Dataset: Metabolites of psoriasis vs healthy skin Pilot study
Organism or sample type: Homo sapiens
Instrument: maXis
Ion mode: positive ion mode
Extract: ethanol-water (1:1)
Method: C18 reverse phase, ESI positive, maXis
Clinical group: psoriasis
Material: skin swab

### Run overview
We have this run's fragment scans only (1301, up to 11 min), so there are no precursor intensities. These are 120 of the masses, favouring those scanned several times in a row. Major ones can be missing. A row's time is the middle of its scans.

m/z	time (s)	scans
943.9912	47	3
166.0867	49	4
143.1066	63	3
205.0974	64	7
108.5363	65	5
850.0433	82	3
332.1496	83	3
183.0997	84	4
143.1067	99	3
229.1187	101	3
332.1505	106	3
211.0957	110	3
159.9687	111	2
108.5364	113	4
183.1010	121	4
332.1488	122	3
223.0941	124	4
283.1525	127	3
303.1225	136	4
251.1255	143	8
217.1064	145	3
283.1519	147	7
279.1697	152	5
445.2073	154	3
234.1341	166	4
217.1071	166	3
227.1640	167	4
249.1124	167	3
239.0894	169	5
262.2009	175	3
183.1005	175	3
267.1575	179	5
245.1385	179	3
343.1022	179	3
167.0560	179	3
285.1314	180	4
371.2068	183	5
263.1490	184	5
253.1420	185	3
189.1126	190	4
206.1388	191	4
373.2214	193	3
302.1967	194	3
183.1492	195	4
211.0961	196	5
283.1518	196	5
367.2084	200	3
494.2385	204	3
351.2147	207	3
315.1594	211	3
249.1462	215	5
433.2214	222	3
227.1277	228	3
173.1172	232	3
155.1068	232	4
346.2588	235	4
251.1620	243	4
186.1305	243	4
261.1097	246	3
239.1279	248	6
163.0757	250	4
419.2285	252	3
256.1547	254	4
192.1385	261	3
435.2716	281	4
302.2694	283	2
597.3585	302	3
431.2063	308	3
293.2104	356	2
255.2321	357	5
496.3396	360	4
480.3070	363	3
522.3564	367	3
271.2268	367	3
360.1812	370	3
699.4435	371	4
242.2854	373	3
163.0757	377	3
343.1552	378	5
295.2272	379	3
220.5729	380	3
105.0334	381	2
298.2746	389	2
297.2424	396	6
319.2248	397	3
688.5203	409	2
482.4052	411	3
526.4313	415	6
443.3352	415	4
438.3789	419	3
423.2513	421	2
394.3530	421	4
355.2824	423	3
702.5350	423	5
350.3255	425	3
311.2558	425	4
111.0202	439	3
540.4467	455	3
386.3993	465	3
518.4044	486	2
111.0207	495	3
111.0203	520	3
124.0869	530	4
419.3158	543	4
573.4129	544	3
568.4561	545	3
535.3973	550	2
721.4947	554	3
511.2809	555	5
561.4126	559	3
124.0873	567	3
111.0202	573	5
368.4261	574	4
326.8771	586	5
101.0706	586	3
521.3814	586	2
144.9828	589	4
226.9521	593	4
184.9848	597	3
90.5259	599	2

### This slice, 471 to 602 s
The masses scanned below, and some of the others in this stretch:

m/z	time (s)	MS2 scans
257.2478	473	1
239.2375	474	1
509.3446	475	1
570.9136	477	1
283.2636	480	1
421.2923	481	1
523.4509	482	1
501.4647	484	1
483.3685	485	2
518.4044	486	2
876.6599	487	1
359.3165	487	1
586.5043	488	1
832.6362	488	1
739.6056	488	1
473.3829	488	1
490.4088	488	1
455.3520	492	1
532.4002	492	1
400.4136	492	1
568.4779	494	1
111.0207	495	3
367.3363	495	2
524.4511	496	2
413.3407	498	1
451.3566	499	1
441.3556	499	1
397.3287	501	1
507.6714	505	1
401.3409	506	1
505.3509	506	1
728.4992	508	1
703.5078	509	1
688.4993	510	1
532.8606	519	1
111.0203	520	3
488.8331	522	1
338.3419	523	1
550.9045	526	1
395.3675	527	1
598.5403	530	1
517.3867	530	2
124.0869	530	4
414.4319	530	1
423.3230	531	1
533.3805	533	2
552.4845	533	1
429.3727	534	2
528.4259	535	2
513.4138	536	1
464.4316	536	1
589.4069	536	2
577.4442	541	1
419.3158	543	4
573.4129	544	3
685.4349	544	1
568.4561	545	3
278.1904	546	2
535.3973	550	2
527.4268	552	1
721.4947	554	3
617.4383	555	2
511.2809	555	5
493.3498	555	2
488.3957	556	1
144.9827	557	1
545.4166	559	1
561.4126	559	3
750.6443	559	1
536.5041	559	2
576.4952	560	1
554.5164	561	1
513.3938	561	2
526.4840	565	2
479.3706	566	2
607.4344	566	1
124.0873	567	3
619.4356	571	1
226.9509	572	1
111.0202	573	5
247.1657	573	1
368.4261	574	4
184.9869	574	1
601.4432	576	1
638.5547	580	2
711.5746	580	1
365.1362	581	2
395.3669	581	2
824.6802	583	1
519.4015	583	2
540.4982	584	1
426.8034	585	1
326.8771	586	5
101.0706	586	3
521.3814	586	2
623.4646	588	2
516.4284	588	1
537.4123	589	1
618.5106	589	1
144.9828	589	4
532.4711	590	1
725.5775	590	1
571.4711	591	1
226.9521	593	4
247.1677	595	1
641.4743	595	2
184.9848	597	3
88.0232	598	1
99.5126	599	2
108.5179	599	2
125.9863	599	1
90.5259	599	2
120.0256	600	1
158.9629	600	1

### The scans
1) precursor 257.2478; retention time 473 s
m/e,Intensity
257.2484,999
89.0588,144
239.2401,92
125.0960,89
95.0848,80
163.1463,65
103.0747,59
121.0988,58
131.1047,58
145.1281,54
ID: The ion is C16H33O2+.

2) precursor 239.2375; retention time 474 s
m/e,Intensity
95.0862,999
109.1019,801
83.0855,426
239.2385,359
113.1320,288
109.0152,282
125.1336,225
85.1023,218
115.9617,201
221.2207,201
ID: C16H31O+; most likely C16H30O as [M+H]+. No structure assigned.
Peak assignments:
  83.0855 C6H11+
  95.0862 C7H11+
  109.1019 C8H13+
  113.1320 C8H17+
  239.2385 C16H31O+ precursor

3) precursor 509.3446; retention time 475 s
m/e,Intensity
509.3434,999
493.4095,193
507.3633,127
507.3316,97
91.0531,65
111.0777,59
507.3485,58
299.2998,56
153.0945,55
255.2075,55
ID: Unknown.

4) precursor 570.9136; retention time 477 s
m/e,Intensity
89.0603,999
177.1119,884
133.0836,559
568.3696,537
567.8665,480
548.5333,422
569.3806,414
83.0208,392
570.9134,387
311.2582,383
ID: Low-mass fragments fit 89.0603 C4H9O2+.

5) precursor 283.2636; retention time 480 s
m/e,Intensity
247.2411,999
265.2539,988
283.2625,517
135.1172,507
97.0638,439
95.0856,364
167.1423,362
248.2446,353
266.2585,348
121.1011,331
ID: The ion is C18H35O2+.

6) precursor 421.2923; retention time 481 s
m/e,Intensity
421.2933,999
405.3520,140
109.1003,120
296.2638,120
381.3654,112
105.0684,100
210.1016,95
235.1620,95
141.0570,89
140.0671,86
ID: Tentative composition C23H42NaO5+. This ion alone may not settle the call.

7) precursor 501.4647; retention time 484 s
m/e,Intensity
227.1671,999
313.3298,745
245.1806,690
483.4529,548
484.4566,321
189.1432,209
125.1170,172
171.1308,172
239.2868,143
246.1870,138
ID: Neutral losses: H2O to 483.4529.

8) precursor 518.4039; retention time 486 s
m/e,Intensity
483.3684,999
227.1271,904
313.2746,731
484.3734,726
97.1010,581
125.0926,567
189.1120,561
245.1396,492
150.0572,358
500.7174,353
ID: The ion is C28H56NO7+. This scan alone may not settle the call.

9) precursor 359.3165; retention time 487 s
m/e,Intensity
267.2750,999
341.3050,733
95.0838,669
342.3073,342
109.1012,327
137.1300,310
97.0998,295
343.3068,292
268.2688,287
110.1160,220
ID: The ion is C21H43O4+. Much of the strong signal is not assigned to this ion.

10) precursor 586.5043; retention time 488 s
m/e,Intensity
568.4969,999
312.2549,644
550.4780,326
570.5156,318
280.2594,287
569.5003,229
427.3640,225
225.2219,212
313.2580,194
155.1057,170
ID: Tentative composition C34H68NO6+.

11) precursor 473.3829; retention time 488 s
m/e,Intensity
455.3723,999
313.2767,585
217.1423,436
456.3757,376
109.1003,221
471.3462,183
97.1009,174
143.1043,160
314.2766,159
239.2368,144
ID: The ion is C27H53O6+. This scan alone may not settle the call.

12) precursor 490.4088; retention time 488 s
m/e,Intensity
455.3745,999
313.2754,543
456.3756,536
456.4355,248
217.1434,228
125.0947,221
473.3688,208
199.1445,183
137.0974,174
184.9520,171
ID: Unassigned.

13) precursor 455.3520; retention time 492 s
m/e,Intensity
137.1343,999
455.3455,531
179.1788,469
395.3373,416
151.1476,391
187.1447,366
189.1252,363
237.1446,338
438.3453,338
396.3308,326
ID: Low-mass fragments fit 151.1476 C11H19+.

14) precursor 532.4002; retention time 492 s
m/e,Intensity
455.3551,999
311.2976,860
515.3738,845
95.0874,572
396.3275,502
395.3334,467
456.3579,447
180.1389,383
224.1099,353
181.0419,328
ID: Tentative composition C32H54NO5+.

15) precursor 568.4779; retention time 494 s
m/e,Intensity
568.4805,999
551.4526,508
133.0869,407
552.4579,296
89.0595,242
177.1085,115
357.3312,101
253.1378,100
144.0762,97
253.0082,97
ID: The ion is C30H66NO8+. This scan alone may not settle the call.

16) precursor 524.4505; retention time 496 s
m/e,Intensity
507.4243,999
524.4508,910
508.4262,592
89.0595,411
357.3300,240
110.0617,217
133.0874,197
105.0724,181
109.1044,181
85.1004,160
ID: Tentative composition C28H62NO7+. This scan alone may not settle the call. Much of the strong signal is not assigned to this ion.

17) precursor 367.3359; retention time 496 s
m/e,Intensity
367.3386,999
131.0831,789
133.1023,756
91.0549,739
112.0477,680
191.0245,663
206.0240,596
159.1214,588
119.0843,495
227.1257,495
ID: Low-mass fragments fit 91.0549 C7H7+.

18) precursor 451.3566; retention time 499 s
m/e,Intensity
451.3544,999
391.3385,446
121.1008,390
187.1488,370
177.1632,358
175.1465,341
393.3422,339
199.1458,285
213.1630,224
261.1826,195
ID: Tentative composition C31H47O2+.

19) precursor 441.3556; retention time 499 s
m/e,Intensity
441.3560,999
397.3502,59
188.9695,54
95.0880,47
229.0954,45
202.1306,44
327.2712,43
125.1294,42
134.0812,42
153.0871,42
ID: Tentative composition C24H50NaO5+. This ion alone may not settle the call.

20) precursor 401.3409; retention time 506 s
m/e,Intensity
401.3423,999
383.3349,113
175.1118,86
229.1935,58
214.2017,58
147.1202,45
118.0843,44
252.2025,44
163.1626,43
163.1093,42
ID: Tentative composition C27H45O2+. This scan alone may not settle the call.

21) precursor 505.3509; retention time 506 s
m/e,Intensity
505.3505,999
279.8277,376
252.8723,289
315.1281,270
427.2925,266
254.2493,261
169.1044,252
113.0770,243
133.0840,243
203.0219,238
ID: Tentative composition C30H49O6+. This scan alone may not settle the call. Much of the strong signal is not assigned to this ion.

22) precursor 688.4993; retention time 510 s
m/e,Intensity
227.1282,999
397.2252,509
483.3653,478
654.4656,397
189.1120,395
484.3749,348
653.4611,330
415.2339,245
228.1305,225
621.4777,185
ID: The ion is C37H70NO10+. This scan alone may not settle the call.

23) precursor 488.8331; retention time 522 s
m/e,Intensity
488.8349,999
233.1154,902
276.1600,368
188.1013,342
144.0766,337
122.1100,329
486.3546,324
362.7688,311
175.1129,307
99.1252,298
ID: Low-mass fragments fit 144.0766 C5H10N3O2+.

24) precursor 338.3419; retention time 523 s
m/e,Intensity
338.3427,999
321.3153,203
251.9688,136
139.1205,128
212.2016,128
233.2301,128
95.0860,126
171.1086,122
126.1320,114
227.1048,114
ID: Tentative composition C22H44NO+.

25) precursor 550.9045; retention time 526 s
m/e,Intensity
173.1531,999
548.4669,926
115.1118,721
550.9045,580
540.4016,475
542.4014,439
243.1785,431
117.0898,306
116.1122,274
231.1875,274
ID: Low-mass fragments fit 115.1118 C7H15O+.

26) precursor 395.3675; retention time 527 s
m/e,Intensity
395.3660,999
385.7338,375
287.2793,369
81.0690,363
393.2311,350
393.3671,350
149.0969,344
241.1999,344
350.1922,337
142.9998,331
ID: The ion is C29H47+. This scan alone may not settle the call. Much of the strong signal is not assigned to this ion.

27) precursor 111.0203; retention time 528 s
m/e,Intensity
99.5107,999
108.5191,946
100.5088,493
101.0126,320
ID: Tentative composition C2H8O3P+. This scan alone may not settle the call. Much of the strong signal is not assigned to this ion.

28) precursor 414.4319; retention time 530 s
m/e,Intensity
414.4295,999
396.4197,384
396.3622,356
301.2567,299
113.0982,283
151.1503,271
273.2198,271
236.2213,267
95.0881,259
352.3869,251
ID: Tentative composition C26H56NO2+. Much of the strong signal is not assigned to this ion.

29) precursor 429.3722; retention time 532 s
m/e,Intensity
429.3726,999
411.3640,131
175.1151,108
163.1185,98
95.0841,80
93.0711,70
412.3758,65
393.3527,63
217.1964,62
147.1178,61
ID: Tentative composition C29H49O2+.

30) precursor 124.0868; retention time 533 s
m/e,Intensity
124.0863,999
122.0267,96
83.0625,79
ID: The ion is C6H10N3+. This scan alone may not settle the call.

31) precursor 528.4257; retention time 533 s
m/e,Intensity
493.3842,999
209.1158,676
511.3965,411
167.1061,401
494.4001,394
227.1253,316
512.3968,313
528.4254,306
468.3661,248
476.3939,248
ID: Unassigned.

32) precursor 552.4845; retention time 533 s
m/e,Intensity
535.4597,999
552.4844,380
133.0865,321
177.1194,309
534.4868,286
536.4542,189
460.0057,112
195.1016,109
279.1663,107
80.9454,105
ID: Tentative composition C30H66NO7+. This scan alone may not settle the call.

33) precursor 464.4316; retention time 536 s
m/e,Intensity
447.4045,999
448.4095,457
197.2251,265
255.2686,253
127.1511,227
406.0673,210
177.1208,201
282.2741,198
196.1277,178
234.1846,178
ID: Tentative composition C26H58NO5+.

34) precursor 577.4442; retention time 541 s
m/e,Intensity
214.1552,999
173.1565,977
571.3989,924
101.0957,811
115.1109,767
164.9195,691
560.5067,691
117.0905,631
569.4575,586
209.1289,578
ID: Tentative composition C35H61O6+. This scan alone may not settle the call. Much of the strong signal is not assigned to this ion.

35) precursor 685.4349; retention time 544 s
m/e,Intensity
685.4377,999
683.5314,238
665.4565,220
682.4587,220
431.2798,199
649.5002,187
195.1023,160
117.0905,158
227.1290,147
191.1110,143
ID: Tentative composition C42H63NaO4P+. This ion alone may not settle the call.

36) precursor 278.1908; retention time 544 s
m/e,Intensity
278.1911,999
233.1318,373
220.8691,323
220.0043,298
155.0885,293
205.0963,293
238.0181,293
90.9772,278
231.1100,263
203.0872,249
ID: Tentative composition C20H24N+. Much of the strong signal is not assigned to this ion.

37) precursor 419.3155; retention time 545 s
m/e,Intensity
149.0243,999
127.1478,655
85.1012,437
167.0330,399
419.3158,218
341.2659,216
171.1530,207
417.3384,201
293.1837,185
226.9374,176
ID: The ion is C26H43O4+.

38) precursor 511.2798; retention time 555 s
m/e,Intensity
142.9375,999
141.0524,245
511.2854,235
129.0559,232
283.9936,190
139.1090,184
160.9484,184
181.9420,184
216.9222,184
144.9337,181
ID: No annotation.

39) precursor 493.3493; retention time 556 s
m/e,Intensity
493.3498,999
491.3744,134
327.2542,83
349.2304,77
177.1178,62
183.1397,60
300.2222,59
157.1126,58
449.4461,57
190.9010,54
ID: Tentative composition C27H50NaO6+. This ion alone may not settle the call.

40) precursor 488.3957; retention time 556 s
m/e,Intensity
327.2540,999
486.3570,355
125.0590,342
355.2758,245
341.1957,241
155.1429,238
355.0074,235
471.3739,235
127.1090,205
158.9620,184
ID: Tentative composition C27H54NO6+.

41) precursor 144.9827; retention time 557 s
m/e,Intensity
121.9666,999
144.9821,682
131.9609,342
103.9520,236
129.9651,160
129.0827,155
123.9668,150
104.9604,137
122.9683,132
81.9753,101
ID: Probably not a sample metabolite as such: iron adduct ion, FeC3H7NO2+. This scan alone may not settle the call.

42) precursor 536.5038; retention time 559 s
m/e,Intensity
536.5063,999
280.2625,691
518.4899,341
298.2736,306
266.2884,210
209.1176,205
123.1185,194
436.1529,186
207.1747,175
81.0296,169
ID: Tentative composition C34H66NO3+.

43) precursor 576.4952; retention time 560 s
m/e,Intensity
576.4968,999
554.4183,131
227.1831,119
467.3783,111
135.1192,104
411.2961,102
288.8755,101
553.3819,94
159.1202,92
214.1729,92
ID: Tentative composition C34H67NNaO4+. This ion alone may not settle the call.

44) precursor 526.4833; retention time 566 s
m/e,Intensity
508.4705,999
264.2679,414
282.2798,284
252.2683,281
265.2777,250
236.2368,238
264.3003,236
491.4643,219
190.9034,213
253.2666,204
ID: The ion is C32H64NO4+.

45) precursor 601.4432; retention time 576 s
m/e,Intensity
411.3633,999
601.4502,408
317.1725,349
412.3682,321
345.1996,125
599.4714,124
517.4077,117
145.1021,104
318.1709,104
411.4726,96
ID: Unknown.

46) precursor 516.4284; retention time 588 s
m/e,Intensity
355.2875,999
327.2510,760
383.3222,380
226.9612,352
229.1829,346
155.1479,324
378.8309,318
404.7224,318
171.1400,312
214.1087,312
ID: The ion is C29H58NO6+. This scan alone may not settle the call. Much of the strong signal is not assigned to this ion.

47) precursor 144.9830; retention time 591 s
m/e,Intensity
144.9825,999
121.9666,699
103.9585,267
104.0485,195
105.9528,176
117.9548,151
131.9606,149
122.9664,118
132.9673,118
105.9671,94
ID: Likely inorganic or metal-containing ion.

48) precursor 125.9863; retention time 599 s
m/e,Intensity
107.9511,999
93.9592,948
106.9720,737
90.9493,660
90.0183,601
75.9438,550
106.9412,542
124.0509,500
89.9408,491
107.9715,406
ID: Likely inorganic or metal-containing ion.

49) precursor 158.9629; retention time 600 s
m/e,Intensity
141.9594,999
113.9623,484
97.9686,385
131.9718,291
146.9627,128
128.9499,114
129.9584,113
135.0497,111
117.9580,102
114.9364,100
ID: Likely salt cluster ion.

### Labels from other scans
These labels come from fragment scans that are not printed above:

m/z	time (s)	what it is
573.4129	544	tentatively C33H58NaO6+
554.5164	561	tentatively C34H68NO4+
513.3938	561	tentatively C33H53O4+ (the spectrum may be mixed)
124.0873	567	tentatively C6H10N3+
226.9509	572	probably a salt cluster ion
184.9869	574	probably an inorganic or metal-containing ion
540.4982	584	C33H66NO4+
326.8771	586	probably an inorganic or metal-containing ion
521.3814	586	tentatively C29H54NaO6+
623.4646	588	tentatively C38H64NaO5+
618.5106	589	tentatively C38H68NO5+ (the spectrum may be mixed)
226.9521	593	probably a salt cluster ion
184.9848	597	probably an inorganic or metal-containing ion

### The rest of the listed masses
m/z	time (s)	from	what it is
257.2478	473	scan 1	probably C16H33O2+
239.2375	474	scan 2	probably C16H30O [M+H]+
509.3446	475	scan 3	unknown
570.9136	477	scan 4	unknown
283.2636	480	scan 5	probably C18H35O2+
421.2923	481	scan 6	tentatively C23H42NaO5+
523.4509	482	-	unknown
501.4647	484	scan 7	unknown
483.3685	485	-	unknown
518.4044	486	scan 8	probably C28H56NO7+
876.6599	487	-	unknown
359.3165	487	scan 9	probably C21H43O4+ (the spectrum may be mixed)
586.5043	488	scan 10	tentatively C34H68NO6+
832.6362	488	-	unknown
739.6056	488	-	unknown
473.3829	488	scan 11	probably C27H53O6+
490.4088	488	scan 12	unknown
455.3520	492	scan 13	unknown
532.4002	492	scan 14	tentatively C32H54NO5+
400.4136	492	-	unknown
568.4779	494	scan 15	probably C30H66NO8+
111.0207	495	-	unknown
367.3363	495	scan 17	unknown
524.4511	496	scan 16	tentatively C28H62NO7+ (the spectrum may be mixed)
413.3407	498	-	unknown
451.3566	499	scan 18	tentatively C31H47O2+
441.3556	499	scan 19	tentatively C24H50NaO5+
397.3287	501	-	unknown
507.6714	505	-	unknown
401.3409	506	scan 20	tentatively C27H45O2+
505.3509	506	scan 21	tentatively C30H49O6+ (the spectrum may be mixed)
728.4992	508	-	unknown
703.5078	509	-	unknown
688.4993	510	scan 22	probably C37H70NO10+
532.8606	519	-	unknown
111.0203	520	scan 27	tentatively C2H8O3P+ (the spectrum may be mixed)
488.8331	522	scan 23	unknown
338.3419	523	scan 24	tentatively C22H44NO+
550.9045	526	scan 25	unknown
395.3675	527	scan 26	probably C29H47+ (the spectrum may be mixed)
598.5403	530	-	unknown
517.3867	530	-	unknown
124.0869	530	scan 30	probably C6H10N3+
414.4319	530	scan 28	tentatively C26H56NO2+ (the spectrum may be mixed)
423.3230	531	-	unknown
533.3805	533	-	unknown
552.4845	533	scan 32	tentatively C30H66NO7+
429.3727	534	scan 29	tentatively C29H49O2+
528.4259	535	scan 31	unknown
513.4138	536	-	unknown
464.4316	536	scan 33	tentatively C26H58NO5+
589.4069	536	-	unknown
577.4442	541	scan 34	tentatively C35H61O6+ (the spectrum may be mixed)
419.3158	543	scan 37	probably C26H43O4+
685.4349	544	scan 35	tentatively C42H63NaO4P+
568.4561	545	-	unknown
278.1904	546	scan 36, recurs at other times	tentatively C20H24N+ (the spectrum may be mixed) (perhaps background, or a peak's tail)
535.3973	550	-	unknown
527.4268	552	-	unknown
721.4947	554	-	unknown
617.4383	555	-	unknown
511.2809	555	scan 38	unknown
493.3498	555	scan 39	tentatively C27H50NaO6+
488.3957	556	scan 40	tentatively C27H54NO6+
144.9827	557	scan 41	probably an iron adduct ion
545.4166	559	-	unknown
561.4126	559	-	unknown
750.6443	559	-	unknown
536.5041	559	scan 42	tentatively C34H66NO3+
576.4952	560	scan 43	tentatively C34H67NNaO4+
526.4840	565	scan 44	probably C32H64NO4+
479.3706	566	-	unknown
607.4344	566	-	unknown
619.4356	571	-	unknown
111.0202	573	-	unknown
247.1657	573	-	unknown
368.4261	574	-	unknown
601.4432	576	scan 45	unknown
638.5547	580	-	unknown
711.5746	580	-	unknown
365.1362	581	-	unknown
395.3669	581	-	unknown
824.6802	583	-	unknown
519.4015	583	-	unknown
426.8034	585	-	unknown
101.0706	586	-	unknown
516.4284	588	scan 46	probably C29H58NO6+ (the spectrum may be mixed)
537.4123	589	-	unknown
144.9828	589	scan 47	probably an inorganic or metal-containing ion
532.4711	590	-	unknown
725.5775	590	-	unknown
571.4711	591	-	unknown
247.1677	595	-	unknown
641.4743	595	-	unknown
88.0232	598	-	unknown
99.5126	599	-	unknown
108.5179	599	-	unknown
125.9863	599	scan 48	probably an inorganic or metal-containing ion
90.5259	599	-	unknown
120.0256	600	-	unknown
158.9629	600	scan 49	probably a salt cluster ion